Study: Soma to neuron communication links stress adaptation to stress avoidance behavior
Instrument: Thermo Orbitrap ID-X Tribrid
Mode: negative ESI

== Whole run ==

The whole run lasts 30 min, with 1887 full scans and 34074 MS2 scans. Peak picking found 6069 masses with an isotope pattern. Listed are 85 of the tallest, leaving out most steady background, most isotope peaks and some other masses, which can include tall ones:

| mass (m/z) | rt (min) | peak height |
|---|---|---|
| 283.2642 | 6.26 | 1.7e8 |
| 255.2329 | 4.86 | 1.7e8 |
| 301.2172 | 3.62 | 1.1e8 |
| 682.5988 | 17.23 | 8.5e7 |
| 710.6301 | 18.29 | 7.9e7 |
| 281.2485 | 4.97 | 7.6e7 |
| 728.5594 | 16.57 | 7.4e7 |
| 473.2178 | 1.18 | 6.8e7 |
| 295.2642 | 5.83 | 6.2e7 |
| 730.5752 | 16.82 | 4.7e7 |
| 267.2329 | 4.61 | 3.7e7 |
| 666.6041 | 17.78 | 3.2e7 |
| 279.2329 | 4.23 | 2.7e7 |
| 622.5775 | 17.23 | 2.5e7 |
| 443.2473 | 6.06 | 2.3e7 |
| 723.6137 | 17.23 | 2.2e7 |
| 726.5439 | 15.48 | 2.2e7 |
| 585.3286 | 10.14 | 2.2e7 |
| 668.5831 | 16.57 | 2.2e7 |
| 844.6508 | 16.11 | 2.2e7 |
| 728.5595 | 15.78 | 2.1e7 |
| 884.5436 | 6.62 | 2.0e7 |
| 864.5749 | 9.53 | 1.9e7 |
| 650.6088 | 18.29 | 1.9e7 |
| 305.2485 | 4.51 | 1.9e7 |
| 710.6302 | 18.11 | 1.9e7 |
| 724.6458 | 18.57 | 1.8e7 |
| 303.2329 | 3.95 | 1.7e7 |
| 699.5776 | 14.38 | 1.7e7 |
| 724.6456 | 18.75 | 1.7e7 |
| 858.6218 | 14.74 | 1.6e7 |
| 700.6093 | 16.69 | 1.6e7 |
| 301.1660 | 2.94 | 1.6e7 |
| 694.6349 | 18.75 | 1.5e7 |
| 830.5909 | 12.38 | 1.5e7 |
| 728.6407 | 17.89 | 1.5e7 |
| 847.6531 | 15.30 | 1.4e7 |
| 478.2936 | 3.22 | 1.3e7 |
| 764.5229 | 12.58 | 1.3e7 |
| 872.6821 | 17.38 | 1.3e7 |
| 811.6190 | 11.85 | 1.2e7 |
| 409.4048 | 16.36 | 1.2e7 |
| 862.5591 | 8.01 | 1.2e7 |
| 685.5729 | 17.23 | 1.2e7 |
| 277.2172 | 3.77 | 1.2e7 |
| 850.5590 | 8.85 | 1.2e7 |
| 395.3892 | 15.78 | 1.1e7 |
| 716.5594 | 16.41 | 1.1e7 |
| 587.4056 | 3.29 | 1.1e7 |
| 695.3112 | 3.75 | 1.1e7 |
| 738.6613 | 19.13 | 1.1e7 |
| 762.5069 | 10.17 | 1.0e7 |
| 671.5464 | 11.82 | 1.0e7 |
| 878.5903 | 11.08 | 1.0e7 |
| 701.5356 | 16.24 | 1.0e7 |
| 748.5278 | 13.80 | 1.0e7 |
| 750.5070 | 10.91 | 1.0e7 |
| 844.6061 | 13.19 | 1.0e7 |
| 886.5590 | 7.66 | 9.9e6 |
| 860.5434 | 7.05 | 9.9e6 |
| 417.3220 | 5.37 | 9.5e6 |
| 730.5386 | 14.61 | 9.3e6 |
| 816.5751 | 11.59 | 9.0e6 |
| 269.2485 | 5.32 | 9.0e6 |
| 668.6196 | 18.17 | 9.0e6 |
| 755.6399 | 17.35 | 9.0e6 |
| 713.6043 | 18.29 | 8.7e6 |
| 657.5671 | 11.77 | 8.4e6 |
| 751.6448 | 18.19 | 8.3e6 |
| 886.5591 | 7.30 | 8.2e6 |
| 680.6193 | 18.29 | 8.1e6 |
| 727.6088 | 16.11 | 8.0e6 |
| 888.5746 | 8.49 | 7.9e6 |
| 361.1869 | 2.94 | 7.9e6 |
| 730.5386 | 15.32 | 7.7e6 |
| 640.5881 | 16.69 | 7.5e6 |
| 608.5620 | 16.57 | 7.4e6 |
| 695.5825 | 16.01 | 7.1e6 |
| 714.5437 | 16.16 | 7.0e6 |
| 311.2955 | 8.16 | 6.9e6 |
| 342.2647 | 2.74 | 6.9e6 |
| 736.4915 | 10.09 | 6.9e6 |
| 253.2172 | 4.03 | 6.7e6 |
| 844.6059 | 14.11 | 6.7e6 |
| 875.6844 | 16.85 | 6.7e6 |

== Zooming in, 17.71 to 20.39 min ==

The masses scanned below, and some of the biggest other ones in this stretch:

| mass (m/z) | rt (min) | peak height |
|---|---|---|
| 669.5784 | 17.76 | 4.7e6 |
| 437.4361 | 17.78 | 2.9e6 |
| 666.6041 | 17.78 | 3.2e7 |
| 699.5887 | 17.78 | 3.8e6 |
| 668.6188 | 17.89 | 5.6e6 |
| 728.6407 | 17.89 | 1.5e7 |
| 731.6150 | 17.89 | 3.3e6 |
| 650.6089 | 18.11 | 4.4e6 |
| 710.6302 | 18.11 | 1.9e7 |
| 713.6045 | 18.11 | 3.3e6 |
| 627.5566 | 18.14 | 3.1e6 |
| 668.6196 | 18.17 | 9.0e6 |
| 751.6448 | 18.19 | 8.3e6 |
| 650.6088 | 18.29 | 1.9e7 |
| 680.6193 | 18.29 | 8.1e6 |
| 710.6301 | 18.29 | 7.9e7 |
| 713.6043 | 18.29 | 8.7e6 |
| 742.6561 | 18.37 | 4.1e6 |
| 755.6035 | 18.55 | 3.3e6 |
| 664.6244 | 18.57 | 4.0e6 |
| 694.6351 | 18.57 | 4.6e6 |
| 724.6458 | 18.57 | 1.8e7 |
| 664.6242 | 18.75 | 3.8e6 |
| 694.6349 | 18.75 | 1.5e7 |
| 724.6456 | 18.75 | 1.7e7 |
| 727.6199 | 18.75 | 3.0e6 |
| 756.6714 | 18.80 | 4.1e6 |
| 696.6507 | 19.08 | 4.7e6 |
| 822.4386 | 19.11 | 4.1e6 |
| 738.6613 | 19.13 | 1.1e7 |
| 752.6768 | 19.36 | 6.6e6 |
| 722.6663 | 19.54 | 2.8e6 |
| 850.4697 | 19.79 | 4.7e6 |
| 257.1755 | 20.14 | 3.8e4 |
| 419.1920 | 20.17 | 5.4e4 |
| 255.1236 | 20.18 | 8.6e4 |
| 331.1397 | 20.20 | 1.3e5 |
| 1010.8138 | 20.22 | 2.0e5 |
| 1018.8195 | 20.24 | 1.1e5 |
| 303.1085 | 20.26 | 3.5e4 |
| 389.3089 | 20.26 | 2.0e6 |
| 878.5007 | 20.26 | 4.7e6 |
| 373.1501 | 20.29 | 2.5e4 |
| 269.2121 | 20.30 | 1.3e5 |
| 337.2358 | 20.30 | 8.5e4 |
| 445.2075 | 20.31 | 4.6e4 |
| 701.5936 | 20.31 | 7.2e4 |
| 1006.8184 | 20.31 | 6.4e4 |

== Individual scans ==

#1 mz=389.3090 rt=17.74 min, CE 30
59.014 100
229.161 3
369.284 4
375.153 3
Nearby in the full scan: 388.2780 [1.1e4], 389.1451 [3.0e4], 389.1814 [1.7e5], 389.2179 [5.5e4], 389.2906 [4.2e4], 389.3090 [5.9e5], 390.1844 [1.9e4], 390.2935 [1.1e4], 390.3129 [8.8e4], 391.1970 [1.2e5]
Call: Ranked ion formulas (unconfirmed): C22H45O3S-, score 0.32.

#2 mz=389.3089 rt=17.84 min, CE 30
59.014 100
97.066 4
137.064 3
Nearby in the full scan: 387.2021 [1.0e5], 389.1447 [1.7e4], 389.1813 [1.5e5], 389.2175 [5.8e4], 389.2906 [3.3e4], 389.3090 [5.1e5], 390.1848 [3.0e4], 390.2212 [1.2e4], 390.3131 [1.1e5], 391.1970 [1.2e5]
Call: Ranked ion formulas (unconfirmed): C22H45O3S-, score 0.55. The first would be C22H46O3S as [M-H]-.

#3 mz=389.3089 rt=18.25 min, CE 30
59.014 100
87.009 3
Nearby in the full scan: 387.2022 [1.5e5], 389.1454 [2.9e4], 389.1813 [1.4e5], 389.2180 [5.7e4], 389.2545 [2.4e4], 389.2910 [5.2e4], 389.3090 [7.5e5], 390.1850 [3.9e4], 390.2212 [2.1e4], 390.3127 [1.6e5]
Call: Ion formula probably C22H45O3S-. This scan alone may not settle the call.
Assigned peaks: m/z 59.014 C2H3O2-

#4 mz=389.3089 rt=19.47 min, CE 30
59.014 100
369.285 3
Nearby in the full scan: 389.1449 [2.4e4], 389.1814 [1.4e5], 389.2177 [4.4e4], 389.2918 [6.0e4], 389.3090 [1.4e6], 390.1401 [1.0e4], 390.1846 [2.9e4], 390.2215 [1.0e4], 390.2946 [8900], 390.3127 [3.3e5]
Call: Ranked ion formulas (unconfirmed): C22H45O3S-, score 0.79. The first would be C22H46O3S as [M-H]-.

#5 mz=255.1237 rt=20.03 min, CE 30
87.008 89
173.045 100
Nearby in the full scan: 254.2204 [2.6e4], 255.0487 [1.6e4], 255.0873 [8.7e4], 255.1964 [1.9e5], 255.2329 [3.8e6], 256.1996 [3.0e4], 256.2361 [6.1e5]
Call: Ion formula probably C13H19O5-. The spectrum may be mixed.
Assigned peaks: m/z 87.008 C3H3O3-; m/z 173.045 C7H9O5- loss of C6H10

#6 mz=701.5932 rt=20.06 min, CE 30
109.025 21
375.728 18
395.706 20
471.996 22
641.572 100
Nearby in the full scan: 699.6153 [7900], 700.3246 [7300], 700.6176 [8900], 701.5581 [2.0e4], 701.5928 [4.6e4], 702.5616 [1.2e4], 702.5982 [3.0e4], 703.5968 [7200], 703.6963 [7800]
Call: Neutral losses: C2H4O2 to 641.572. Ranked ion formulas (unconfirmed): C41H81O8-, score 0.20.

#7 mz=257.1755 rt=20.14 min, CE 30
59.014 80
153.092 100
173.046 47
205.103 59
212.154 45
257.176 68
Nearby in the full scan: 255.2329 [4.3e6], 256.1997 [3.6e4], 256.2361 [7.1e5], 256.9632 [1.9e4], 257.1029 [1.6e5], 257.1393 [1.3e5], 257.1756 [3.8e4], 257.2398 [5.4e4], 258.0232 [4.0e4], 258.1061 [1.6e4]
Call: Ion C14H25O4-, likely [M-H]- of C14H26O4; structure open. The spectrum may be mixed.
Assigned peaks: m/z 59.014 C2H3O2-; m/z 153.092 C9H13O2-; m/z 257.176 C14H25O4- precursor

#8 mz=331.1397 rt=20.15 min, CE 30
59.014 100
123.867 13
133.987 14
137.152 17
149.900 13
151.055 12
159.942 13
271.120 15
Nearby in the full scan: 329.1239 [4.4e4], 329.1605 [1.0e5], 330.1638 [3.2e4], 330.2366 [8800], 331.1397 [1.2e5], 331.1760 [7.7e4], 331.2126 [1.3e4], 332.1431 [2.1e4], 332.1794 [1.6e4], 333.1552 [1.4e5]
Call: Ion formula probably C15H23O8-.
Assigned peaks: m/z 59.014 C2H3O2-; m/z 151.055 C12H7-

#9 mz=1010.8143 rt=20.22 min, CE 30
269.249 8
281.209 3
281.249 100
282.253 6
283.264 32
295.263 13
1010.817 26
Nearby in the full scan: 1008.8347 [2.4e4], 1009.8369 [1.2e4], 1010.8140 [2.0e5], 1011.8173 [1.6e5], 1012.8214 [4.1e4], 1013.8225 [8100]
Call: Ion formula probably C59H113NO9P-.
Candidates for C59H114NO9P [M-H]-, with the chance of each: CCCCCCCCC=CCCCCCCCC(=O)OC(COC(=O)CCCCCCCCCCCCCCCCC)COP(=O)(O)OCCNC(=O)CCCCCCCCCCCCCCCCC: 43%; not listed: 57%
Assigned peaks: m/z 269.249 C17H33O2-; m/z 281.249 C18H33O2-; m/z 283.264 C18H35O2-; m/z 1010.817 C59H113NO9P- precursor

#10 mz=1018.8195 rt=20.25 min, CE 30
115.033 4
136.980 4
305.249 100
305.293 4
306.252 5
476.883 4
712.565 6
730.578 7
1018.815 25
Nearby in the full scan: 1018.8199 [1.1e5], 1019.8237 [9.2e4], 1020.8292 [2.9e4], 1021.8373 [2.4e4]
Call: Ion C61H113NO8P-, likely [M-H]- of C61H114NO8P; structure open. Likely class: Glycerophospholipids.
Candidates for C61H114NO8P [M-H]-, with the chance of each: CCC=CCC=CCC=CCCCCCCCCCC(=O)OC(COC=CCCCCCCCCCCCCCCCC)COP(=O)(O)OCCNC(=O)CCCCCCCCCCCCCCCCC: 6%; CCCCCC=CCC=CCC=CCCCCCCC(=O)OC(COC=CCCCCCCCCCCCCCCCCCCCCCC)COP(=O)(O)OCCNC(=O)CCCCCCCCCCC: 3%; CCCCCC=CCC=CCC=CCCCCCCC(=O)OC(COC=CCCCCCCCCCCCCCCCCCCCC)COP(=O)(O)OCCNC(=O)CCCCCCCCCCCCC: 3%; not listed: 88%
Assigned peaks: m/z 305.249 C20H33O2-; m/z 712.565 C41H79NO6P-; m/z 1018.815 C61H113NO8P- precursor

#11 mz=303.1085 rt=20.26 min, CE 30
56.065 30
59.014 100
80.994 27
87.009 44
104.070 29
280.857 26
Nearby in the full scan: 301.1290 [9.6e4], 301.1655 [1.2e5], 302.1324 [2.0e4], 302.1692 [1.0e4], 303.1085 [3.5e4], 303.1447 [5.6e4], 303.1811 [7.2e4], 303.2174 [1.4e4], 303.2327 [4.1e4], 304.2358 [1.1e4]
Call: Ion formula probably C13H19O8-. The spectrum may be mixed.
Assigned peaks: m/z 59.014 C2H3O2-; m/z 87.009 C3H3O3-

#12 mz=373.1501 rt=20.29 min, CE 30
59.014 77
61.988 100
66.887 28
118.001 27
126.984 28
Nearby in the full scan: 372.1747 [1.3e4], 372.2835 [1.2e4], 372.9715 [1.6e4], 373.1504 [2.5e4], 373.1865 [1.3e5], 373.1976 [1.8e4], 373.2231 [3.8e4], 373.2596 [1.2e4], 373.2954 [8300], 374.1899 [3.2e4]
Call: Ion formula probably C17H25O9-. Another ion of the same compound would help confirm this. Much of the strong signal is not assigned to this ion. The spectrum may be mixed.

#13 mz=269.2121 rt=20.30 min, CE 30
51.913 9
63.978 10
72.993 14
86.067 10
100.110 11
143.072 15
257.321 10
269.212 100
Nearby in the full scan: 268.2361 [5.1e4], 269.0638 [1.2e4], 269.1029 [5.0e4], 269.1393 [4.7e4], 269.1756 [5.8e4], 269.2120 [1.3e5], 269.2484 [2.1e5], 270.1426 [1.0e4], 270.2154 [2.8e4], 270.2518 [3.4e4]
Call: Ion formula C16H29O3-; adduct and structure open. This scan alone may not settle the call. The spectrum may be mixed.

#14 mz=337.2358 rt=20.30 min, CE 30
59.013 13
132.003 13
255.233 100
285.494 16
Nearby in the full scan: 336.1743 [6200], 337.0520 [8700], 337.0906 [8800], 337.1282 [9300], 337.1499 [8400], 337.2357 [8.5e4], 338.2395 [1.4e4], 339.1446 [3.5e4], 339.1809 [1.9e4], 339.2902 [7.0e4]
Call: Ion formula C18H34NaO4-; adduct and structure open. Another ion of the same compound would help confirm this.
Assigned peaks: m/z 59.013 C2H3O2-; m/z 255.233 C16H31O2- loss of C2H3NaO2

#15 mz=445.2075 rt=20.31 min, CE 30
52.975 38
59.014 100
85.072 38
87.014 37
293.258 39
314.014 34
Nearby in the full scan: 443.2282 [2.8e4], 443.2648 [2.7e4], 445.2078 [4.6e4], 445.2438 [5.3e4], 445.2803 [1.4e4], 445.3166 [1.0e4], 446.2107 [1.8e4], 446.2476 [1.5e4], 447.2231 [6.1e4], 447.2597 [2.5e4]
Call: Ion formula probably C21H33O10-. Another ion of the same compound would help confirm this. Much of the strong signal is not assigned to this ion. The spectrum may be mixed.

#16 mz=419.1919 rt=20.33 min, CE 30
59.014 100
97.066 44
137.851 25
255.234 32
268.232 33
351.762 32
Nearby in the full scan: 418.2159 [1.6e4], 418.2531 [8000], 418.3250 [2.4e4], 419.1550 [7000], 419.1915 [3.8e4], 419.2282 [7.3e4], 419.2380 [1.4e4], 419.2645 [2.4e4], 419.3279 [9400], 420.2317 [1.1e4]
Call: Ion formula probably C19H31O10-. The spectrum may be mixed.
Assigned peaks: m/z 59.014 C2H3O2-; m/z 97.066 C6H9O-

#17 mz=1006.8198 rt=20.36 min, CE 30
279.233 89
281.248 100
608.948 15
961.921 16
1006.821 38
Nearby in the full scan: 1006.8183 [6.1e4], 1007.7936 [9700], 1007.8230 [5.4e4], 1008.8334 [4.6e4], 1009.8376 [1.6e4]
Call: Ion formula probably C60H113NO8P-. Likely class: Glycerophospholipids. This scan alone may not settle the call.
Assigned peaks: m/z 279.233 C18H31O2-; m/z 281.248 C18H33O2-; m/z 1006.821 C60H113NO8P- precursor

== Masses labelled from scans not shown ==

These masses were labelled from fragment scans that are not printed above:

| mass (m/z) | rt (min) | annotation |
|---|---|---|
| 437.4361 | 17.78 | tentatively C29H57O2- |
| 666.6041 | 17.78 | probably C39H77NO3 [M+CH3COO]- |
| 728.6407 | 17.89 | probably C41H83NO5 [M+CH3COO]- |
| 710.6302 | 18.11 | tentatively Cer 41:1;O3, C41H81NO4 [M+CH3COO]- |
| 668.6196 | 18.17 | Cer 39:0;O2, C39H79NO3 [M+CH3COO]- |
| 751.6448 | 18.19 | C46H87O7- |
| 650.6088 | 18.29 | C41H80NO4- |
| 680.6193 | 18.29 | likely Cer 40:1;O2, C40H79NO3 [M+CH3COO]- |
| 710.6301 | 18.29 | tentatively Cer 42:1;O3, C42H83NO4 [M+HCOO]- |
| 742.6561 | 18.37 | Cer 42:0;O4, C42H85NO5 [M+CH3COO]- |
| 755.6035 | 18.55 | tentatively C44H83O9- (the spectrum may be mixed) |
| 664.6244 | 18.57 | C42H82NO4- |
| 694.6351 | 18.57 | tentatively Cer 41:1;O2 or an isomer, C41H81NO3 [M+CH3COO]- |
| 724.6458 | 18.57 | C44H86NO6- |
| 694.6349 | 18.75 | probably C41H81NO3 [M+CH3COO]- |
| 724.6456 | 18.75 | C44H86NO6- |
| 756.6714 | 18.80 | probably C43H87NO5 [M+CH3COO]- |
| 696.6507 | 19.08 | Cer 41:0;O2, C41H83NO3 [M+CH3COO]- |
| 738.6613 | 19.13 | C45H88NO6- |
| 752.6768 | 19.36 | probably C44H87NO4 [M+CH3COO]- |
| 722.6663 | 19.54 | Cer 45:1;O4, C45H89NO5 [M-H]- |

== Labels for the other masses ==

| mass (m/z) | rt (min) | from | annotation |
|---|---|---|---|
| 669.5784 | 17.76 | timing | probably [M+NO3]- of the molecule that gives 666.6041 (C39H77NO3) |
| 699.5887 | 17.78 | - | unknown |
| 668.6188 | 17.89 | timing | probably [M-H]- of the molecule that gives 728.6407 (C41H83NO5) |
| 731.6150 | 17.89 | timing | probably [M+NO3]- of the molecule that gives 728.6407 (C41H83NO5) |
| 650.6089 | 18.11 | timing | probably [M-H]- of the molecule that gives 710.6302 (tentatively Cer 41:1;O3) |
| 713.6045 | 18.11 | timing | probably [M+NO3]- of the molecule that gives 710.6302 (tentatively Cer 41:1;O3) |
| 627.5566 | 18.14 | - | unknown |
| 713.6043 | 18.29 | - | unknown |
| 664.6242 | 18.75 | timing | probably [M-H]- of the molecule that gives 724.6456 (C42H83NO4) |
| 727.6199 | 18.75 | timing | probably [M+NO3]- of the molecule that gives 724.6456 (C42H83NO4) |
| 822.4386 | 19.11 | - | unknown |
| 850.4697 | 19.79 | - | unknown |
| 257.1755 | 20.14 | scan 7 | probably C14H26O4 [M-H]- (the spectrum may be mixed) |
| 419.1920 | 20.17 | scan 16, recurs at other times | tentatively C19H31O10- (the spectrum may be mixed) (perhaps background, or a peak's tail) |
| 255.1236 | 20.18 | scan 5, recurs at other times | tentatively C13H19O5- (the spectrum may be mixed) (perhaps background, or a peak's tail) |
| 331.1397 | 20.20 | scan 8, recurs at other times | tentatively C15H23O8- (perhaps background, or a peak's tail) |
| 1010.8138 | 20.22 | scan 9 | tentatively C59H113NO9P- |
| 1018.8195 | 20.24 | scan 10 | probably C61H114NO8P [M-H]- |
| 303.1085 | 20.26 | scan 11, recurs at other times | tentatively C13H19O8- (the spectrum may be mixed) (perhaps background, or a peak's tail) |
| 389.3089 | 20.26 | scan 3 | tentatively C22H45O3S- |
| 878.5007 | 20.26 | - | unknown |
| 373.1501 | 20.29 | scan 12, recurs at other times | tentatively C17H25O9- (the spectrum may be mixed) (perhaps background, or a peak's tail) |
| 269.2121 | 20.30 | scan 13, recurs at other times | probably C16H29O3- (the spectrum may be mixed) (perhaps background, or a peak's tail) |
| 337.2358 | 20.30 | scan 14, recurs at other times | probably C18H34NaO4- (perhaps background, or a peak's tail) |
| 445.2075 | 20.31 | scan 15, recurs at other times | tentatively C21H33O10- (the spectrum may be mixed) (perhaps background, or a peak's tail) |
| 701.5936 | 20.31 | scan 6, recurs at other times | unknown (perhaps background, or a peak's tail) |
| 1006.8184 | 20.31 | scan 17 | tentatively C60H113NO8P- |

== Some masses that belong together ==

- At 17.78 min, 2 masses probably come from one molecule, C39H77NO3: 666.6041 [M+CH3COO]- and 669.5784 [M+NO3]-.
- At 17.89 min, 3 masses probably come from one molecule, C41H83NO5: 728.6407 [M+CH3COO]-, 668.6188 [M-H]- and 731.6150 [M+NO3]-.
- At 18.11 min, 3 masses probably come from one molecule, tentatively Cer 41:1;O3 (C41H81NO4): 710.6302 [M+CH3COO]-, 650.6089 [M-H]- and 713.6045 [M+NO3]-.
- At 18.75 min, 3 masses probably come from one molecule, C42H83NO4: 724.6456 [M+CH3COO]-, 664.6242 [M-H]- and 727.6199 [M+NO3]-.